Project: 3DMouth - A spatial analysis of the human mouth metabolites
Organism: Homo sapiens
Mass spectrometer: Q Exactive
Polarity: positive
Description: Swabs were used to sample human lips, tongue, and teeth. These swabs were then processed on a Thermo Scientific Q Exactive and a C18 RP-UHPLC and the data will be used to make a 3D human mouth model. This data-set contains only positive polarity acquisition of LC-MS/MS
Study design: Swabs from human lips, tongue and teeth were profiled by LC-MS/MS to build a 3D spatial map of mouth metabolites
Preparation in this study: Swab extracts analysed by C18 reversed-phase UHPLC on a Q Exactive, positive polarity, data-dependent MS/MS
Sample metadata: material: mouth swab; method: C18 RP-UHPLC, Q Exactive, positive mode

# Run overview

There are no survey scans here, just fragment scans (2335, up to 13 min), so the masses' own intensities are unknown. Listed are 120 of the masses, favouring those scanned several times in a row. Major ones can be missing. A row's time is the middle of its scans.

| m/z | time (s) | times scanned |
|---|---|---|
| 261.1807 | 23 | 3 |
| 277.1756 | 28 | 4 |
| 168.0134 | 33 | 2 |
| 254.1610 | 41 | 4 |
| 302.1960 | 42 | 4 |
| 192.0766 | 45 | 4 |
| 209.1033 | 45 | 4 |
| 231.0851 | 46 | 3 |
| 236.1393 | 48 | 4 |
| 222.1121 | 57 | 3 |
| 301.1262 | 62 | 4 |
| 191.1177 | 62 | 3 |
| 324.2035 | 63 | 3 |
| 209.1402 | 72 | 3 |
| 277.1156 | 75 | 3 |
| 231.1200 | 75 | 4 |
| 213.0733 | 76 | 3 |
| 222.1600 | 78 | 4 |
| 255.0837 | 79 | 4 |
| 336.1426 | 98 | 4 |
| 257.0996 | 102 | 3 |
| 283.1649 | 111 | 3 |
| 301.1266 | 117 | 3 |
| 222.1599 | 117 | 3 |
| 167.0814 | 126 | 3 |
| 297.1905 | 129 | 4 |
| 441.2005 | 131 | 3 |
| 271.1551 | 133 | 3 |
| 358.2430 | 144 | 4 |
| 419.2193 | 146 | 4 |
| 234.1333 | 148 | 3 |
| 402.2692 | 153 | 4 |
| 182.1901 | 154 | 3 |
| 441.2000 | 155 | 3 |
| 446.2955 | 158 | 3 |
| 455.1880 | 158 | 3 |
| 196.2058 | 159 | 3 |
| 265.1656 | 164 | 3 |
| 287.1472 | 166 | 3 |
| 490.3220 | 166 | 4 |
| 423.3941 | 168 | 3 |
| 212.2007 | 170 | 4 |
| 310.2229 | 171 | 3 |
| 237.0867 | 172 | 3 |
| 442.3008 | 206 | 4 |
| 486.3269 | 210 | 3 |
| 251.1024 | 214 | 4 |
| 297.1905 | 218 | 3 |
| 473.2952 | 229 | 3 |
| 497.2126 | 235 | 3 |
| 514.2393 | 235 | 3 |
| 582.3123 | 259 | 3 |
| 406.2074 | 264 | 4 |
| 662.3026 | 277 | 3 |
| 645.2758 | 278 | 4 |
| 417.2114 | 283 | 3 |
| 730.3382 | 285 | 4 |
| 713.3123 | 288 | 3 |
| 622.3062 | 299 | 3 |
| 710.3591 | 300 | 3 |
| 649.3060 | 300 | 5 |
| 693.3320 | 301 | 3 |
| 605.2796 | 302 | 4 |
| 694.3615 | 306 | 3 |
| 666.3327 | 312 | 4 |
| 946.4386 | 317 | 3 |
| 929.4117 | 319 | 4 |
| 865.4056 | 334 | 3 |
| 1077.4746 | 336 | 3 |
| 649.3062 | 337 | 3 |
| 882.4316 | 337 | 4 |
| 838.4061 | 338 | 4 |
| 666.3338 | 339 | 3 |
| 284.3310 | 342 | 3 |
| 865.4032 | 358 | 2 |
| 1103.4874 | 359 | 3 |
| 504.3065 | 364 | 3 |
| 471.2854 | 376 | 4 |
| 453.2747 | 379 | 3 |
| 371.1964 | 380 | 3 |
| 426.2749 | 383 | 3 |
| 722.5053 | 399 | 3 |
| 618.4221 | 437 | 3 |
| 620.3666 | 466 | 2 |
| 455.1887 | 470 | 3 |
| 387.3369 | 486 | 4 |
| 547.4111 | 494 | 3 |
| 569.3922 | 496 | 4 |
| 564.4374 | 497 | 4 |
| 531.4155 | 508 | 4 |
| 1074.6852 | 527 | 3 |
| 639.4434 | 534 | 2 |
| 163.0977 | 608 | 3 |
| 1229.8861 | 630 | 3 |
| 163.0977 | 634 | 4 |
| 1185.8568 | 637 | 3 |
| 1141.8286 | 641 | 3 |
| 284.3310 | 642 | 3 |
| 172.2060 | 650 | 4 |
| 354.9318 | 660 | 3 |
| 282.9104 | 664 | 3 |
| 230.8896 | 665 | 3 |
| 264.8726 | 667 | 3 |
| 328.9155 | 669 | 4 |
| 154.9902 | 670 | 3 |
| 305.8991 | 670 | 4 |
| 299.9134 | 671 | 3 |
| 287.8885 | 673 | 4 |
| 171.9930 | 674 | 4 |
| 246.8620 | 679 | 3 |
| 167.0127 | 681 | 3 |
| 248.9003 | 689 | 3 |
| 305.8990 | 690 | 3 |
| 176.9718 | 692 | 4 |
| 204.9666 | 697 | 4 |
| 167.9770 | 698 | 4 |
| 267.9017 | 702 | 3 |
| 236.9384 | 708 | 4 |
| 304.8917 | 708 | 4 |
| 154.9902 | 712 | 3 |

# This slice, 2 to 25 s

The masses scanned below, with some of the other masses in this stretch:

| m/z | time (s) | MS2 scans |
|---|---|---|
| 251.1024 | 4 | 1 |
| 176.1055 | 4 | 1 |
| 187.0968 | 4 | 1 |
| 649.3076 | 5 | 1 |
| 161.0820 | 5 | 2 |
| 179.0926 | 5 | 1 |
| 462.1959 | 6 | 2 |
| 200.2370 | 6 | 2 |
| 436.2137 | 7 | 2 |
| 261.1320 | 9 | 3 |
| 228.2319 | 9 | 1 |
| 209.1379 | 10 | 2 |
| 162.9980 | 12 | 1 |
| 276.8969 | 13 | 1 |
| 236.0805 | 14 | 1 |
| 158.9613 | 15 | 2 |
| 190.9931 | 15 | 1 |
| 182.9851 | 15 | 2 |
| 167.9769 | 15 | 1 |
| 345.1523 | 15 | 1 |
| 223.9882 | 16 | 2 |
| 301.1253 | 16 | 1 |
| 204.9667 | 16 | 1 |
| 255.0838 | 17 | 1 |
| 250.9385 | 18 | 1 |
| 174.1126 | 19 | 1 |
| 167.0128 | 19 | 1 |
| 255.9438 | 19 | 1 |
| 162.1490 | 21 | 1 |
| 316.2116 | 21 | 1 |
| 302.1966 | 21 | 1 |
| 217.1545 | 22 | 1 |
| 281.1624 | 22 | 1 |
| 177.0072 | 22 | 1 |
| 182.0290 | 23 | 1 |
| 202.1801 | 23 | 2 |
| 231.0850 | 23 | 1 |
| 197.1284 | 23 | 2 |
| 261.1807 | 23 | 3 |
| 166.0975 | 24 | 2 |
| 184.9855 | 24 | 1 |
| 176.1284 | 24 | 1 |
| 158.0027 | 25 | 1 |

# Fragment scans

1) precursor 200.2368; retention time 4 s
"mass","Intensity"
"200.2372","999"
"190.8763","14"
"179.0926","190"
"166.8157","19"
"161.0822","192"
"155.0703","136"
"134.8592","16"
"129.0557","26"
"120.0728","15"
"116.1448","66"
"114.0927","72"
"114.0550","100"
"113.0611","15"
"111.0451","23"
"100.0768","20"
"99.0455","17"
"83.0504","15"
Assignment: Tentative composition C13H30N+. This scan alone may not settle the call.

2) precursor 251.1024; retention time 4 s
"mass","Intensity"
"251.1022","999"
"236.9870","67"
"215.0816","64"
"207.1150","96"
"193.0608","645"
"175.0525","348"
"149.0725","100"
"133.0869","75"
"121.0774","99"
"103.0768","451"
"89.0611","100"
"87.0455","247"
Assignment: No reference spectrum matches. Formula: undetermined. Small ions: 103.0768 C5H11O2+, 89.0611 C4H9O2+, 87.0455 C4H7O2+.

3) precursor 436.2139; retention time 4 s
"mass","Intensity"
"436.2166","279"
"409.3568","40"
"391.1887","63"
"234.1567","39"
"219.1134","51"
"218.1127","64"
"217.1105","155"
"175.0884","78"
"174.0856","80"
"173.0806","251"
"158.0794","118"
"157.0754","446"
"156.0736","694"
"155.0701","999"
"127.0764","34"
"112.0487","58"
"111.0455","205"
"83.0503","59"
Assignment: Reads as magnesium adduct ion (MgC16H34N3O9+). Estimated probability 0.76.

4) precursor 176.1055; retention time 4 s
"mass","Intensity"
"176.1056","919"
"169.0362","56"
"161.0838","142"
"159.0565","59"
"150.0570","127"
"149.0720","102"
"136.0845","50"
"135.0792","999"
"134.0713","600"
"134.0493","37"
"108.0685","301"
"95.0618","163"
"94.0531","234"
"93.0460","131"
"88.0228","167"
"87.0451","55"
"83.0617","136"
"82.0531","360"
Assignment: Tentative composition C11H14NO+. This scan alone may not settle the call. Estimated probability 0.68.
Peaks: 135.0792 = C9H11O+ loss of C2H3N | 176.1056 = precursor

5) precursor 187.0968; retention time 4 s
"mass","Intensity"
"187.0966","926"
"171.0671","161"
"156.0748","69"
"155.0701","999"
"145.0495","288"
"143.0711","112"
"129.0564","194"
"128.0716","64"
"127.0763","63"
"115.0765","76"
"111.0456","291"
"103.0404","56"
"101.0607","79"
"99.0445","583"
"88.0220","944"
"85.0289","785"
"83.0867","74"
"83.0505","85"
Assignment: Ion C9H15O4+, likely [M+H]+ of C9H14O4; structure open. Estimated probability 0.72.
Structure candidates for C9H14O4 [M+H]+, most likely first: 4-(1-methoxyethoxy)-2,5-dimethylfuran-3-one, COC(C)OC1=C(C)OC(C)C1=O 16% | other 84%
Peaks: 83.0505 = C5H7O+ | 83.0867 = C6H11+ | 85.0289 = C4H5O2+ | 99.0445 = C5H7O2+ loss of C4H8O2 | 101.0607 = C5H9O2+ loss of C4H6O2 | 103.0404 = C4H7O3+ loss of C5H8O | 111.0456 = C6H7O2+ loss of C3H8O2 | 115.0765 = C6H11O2+ loss of C3H4O2 | 127.0763 = C7H11O2+ loss of C2H4O2 | 129.0564 = C6H9O3+ loss of C3H6O | 143.0711 = C7H11O3+ loss of C2H4O | 145.0495 = C6H9O4+ loss of C3H6 | 171.0671 = C8H11O4+ loss of CH4 | 187.0966 = precursor

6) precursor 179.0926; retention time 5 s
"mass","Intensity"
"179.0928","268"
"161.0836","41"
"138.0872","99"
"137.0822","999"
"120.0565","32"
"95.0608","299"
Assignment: Ion C8H11N4O+, likely [M+H]+ of C8H10N4O; structure open. Estimated probability 0.90.
Peaks: 95.0608 = C5H7N2+ loss of C3H4N2O | 137.0822 = C6H9N4+ loss of C2H2O | 161.0836 = C8H9N4+ loss of H2O | 179.0928 = precursor

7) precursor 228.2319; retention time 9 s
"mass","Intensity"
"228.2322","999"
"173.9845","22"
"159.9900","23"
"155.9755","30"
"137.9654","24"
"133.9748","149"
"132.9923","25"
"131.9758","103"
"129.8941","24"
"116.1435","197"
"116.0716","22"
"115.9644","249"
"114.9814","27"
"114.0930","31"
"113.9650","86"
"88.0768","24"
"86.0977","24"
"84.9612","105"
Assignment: Tentative composition C14H30NO+.

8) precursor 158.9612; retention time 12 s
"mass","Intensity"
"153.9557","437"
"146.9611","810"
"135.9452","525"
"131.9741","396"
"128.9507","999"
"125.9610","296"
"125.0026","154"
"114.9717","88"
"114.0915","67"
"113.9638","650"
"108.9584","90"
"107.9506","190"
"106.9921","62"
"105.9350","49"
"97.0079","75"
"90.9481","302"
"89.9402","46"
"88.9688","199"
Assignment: Likely inorganic or metal-containing ion. Estimated probability 0.80.

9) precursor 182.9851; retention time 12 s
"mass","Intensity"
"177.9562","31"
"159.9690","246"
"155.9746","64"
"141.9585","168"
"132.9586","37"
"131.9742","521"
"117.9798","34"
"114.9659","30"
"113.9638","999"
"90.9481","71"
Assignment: Likely inorganic or metal-containing ion. Estimated probability 0.80.

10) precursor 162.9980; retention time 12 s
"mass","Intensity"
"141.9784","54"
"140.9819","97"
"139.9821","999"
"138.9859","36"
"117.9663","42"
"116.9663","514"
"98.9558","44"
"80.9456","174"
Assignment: Likely inorganic or metal-containing ion. Estimated probability 0.80.

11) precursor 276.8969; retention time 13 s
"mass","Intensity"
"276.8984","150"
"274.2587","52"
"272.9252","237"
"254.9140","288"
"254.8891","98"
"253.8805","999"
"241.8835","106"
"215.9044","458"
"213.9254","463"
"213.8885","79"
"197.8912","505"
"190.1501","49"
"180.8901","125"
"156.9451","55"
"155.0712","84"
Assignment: Likely inorganic or metal-containing ion. Estimated probability 0.80.

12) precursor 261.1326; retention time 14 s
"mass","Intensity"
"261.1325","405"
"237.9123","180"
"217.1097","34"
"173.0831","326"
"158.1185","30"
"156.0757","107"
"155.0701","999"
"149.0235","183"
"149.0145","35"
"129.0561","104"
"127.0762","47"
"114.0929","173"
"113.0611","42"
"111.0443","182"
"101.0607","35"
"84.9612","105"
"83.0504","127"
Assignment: Reads as magnesium adduct ion (MgC12H19N3O2+). Estimated probability 0.65.

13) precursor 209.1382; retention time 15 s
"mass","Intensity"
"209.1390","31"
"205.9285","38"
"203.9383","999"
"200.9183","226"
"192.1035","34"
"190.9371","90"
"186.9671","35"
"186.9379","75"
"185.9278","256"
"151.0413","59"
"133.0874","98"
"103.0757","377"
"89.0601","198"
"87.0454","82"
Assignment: The ion is C9H21O5+. Some main peaks are unassigned, so the spectrum may be mixed.

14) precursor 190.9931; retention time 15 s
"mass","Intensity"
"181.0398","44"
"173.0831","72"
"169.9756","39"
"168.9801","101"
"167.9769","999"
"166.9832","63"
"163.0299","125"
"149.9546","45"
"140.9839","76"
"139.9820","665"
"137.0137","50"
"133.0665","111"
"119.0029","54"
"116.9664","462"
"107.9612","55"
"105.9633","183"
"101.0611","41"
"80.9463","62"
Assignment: Likely inorganic or metal-containing ion. Estimated probability 0.80.

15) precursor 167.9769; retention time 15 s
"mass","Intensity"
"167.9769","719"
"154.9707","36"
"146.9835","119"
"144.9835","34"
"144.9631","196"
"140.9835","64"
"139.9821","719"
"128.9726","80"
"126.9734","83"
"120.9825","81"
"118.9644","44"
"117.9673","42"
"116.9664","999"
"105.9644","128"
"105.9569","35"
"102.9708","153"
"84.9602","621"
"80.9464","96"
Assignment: Likely inorganic or metal-containing ion. Estimated probability 0.80.

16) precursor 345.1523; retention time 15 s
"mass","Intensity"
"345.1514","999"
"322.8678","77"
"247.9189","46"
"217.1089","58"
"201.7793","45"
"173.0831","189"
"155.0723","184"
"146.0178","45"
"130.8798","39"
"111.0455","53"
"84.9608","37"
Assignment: The ion is C14H26NaO8+. This ion alone may not settle the call.

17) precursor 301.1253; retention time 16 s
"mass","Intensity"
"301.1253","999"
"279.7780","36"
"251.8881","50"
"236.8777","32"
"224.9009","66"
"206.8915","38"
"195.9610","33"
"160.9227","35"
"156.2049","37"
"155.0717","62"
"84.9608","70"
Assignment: Tentative composition C12H22NaO7+. This scan alone may not settle the call.

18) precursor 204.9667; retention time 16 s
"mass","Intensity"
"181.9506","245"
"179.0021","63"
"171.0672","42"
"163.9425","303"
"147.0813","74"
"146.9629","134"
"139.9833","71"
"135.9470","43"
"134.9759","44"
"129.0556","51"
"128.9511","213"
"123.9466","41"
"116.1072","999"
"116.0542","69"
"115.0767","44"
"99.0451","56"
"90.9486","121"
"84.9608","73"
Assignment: Likely inorganic or metal-containing ion. This scan alone may not settle the call. Estimated probability 0.78.

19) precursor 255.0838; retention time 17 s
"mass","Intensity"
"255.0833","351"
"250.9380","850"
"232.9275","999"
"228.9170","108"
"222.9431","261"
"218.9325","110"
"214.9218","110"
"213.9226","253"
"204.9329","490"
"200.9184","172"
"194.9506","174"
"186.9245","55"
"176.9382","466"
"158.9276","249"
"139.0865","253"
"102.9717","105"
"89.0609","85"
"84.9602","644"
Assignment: Tentative composition C10H16NaO6+. This ion alone may not settle the call. Some main peaks are unassigned, so the spectrum may be mixed.

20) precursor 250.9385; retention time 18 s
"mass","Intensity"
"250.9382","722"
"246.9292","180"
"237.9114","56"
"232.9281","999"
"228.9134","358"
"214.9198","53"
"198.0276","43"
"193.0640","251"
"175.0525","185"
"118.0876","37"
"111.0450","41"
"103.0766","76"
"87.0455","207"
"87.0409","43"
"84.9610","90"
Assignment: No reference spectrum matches. Formula: undetermined. Losses from the precursor: H2O to 232.9281.

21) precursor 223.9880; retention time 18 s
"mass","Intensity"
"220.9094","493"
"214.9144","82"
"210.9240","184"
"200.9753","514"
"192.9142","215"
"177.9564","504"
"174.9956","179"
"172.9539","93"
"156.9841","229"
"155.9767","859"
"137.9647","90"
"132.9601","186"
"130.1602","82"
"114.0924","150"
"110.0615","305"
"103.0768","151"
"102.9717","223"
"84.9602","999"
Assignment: Likely inorganic or metal-containing ion. This scan alone may not settle the call. Estimated probability 0.78.

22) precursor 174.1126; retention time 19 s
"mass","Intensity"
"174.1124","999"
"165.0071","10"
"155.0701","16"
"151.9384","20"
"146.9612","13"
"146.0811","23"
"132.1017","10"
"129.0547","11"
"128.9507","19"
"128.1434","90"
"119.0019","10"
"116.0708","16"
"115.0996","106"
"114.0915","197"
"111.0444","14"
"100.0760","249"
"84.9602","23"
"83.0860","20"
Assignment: Ion C8H16NO3+, likely [M+H]+ of C8H15NO3; structure open. Estimated probability 0.71.
Peaks: 83.0860 = C6H11+ loss of C2H5NO3 | 100.0760 = C5H10NO+ loss of C3H6O2 | 111.0444 = C6H7O2+ | 114.0915 = C6H12NO+ loss of C2H4O2 | 116.0708 = C5H10NO2+ loss of C3H6O | 129.0547 = C6H9O3+ loss of C2H7N | 132.1017 = C6H14NO2+ loss of C2H2O | 146.0811 = C6H12NO3+ loss of C2H4 | 174.1124 = precursor

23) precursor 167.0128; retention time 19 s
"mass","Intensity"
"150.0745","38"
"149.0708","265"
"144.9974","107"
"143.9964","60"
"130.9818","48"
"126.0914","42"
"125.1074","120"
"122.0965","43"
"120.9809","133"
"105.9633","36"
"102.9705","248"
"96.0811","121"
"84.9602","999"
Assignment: Reads as calcium adduct ion (CaC5H7N2O2+). Estimated probability 0.83.

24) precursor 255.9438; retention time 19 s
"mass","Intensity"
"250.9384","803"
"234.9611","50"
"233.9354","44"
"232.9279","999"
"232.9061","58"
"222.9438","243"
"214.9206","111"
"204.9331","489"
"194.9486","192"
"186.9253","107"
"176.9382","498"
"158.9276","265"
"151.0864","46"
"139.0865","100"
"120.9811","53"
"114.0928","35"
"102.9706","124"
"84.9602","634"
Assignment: Likely inorganic or metal-containing ion. Estimated probability 0.80.

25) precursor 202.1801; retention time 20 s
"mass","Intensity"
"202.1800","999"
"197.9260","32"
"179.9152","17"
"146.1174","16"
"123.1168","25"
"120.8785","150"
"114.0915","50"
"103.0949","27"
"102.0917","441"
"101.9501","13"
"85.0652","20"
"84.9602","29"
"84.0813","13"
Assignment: Tentatively 4-Hydroxy-1-(2-hydroxyethyl)-2,2,6,6-tetramethylpiperidine, CC1(C)CC(O)CC(C)(C)N1CCO (C11H23NO2, [M+H]+). Estimated probability 0.66. Class: Piperidines.
Structure candidates for C11H23NO2 [M+H]+, most likely first: 4-Hydroxy-1-(2-hydroxyethyl)-2,2,6,6-tetramethylpiperidine, CC1(C)CC(O)CC(C)(C)N1CCO 66% | 1-(2-hydroxyethyl)-2,2,5,6-tetramethylpiperidin-4-ol, CC1C(O)CC(C)(C)N(CCO)C1C 3% | other 31%
Peaks: 85.0652 = C5H9O+ | 102.0917 = C5H12NO+ | 114.0915 = C6H12NO+ loss of C5H12O | 123.1168 = C9H15+ | 202.1800 = precursor

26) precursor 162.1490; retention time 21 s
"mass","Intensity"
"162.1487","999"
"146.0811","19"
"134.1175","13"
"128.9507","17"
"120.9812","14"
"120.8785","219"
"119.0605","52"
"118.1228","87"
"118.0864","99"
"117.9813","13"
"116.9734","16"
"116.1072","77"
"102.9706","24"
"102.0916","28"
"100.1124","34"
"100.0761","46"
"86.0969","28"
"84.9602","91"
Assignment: The ion is C8H20NO2+. Estimated probability 0.97. Class: Organonitrogen compounds.
Peaks: 86.0969 = C5H12N+ loss of C3H8O2 | 100.0761 = C5H10NO+ | 100.1124 = C6H14N+ loss of C2H6O2 | 102.0916 = C5H12NO+ loss of C3H8O | 116.1072 = C6H14NO+ loss of C2H6O | 118.0864 = C5H12NO2+ loss of C3H8 | 118.1228 = C6H16NO+ loss of C2H4O | 134.1175 = C6H16NO2+ loss of C2H4 | 162.1487 = precursor

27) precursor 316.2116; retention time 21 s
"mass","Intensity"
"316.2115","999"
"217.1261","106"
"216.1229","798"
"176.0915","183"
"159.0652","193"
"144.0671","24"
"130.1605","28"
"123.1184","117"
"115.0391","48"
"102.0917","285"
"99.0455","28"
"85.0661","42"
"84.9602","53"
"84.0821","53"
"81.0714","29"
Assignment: Tentatively COC(=O)CCC(=O)OCCN1C(C)(C)CC(O)CC1(C)C (C16H29NO5, [M+H]+). Estimated probability 0.64.
Structure candidates for C16H29NO5 [M+H]+, most likely first: COC(=O)CCC(=O)OCCN1C(C)(C)CC(O)CC1(C)C 64% | C=C(CC(=O)OC)OOCCN1C(C)(C)CC(O)CC1(C)C 6% | COC(=O)CCC(=O)OCCN1C(C)(C)CCC(O)C1(C)C 3% | other 27%
Peaks: 84.0821 = C5H10N+ | 85.0661 = C5H9O+ | 102.0917 = C5H12NO+ | 115.0391 = C5H7O3+ | 123.1184 = C9H15+ | 159.0652 = C7H11O4+ | 176.0915 = C7H14NO4+ | 216.1229 = C10H18NO4+ | 316.2115 = precursor

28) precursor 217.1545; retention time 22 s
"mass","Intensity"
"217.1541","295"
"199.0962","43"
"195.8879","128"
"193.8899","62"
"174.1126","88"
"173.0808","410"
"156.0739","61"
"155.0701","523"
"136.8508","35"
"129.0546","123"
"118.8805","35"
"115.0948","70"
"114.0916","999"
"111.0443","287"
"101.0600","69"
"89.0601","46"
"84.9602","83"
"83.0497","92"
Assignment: Ion C10H21N2O3+, likely [M+H]+ of C10H20N2O3; structure open. This scan alone may not settle the call. Estimated probability 0.80.
Peaks: 83.0497 = C5H7O+ | 89.0601 = C4H9O2+ | 101.0600 = C5H9O2+ | 111.0443 = C6H7O2+ | 114.0916 = C6H12NO+ | 129.0546 = C6H9O3+ loss of C4H12N2 | 174.1126 = C8H16NO3+ loss of C2H5N | 217.1541 = precursor

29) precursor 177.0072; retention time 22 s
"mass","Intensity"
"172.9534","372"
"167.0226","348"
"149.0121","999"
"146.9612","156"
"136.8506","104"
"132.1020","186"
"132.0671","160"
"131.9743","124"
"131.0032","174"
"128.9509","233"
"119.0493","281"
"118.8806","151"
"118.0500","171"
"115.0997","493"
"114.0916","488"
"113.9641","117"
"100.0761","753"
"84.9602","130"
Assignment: Likely metal adduct ion. This scan alone may not settle the call. Estimated probability 0.86.

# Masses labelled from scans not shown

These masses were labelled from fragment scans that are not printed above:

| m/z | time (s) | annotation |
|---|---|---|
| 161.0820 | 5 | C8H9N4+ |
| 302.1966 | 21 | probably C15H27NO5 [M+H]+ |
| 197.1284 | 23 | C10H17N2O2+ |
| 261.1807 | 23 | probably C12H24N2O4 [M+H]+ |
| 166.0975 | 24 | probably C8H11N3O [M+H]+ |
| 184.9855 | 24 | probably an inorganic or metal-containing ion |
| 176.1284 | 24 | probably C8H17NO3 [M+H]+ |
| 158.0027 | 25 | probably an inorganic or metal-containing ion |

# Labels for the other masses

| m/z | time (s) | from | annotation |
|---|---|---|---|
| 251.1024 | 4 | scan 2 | unlabelled |
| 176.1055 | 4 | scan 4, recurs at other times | tentatively C11H14NO+ (perhaps background, or a peak's tail) |
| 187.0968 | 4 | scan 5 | probably C9H14O4 [M+H]+ |
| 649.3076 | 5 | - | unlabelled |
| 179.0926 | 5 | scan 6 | probably C8H10N4O [M+H]+ |
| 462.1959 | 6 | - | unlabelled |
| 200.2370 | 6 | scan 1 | tentatively C13H30N+ |
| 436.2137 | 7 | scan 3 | probably a magnesium adduct ion |
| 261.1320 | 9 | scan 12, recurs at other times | probably a magnesium adduct ion (perhaps background, or a peak's tail) |
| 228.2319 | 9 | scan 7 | tentatively C14H30NO+ |
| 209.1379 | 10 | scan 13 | probably C9H21O5+ (the spectrum may be mixed) |
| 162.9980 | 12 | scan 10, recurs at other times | probably an inorganic or metal-containing ion (perhaps background, or a peak's tail) |
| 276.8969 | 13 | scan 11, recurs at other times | probably an inorganic or metal-containing ion (perhaps background, or a peak's tail) |
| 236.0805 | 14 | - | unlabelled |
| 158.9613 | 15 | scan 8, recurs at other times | probably an inorganic or metal-containing ion (perhaps background, or a peak's tail) |
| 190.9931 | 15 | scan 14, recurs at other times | probably an inorganic or metal-containing ion (perhaps background, or a peak's tail) |
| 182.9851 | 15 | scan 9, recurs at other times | probably an inorganic or metal-containing ion (perhaps background, or a peak's tail) |
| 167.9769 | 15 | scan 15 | probably an inorganic or metal-containing ion |
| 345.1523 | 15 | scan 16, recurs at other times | probably C14H26NaO8+ (perhaps background, or a peak's tail) |
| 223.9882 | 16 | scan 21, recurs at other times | probably an inorganic or metal-containing ion (perhaps background, or a peak's tail) |
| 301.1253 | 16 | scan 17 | tentatively C12H22NaO7+ |
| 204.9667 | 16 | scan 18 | probably an inorganic or metal-containing ion |
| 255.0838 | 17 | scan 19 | tentatively C10H16NaO6+ (the spectrum may be mixed) |
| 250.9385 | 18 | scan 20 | unlabelled |
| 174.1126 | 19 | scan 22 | probably C8H15NO3 [M+H]+ |
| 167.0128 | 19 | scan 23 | probably a calcium adduct ion |
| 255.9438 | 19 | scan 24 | probably an inorganic or metal-containing ion |
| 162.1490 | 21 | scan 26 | C8H20NO2+ |
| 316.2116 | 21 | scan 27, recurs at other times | tentatively COC(=O)CCC(=O)OCCN1C(C)(C)CC(O)CC1(C)C, C16H29NO5 [M+H]+, usually a lab contaminant (perhaps background, or a peak's tail) |
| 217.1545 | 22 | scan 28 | probably C10H20N2O3 [M+H]+ |
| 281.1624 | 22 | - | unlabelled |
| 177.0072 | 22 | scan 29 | probably a metal adduct ion |
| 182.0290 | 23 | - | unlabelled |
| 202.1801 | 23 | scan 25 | tentatively 4-Hydroxy-1-(2-hydroxyethyl)-2,2,6,6-tetramethylpiperidine, C11H23NO2 [M+H]+, usually a lab contaminant |
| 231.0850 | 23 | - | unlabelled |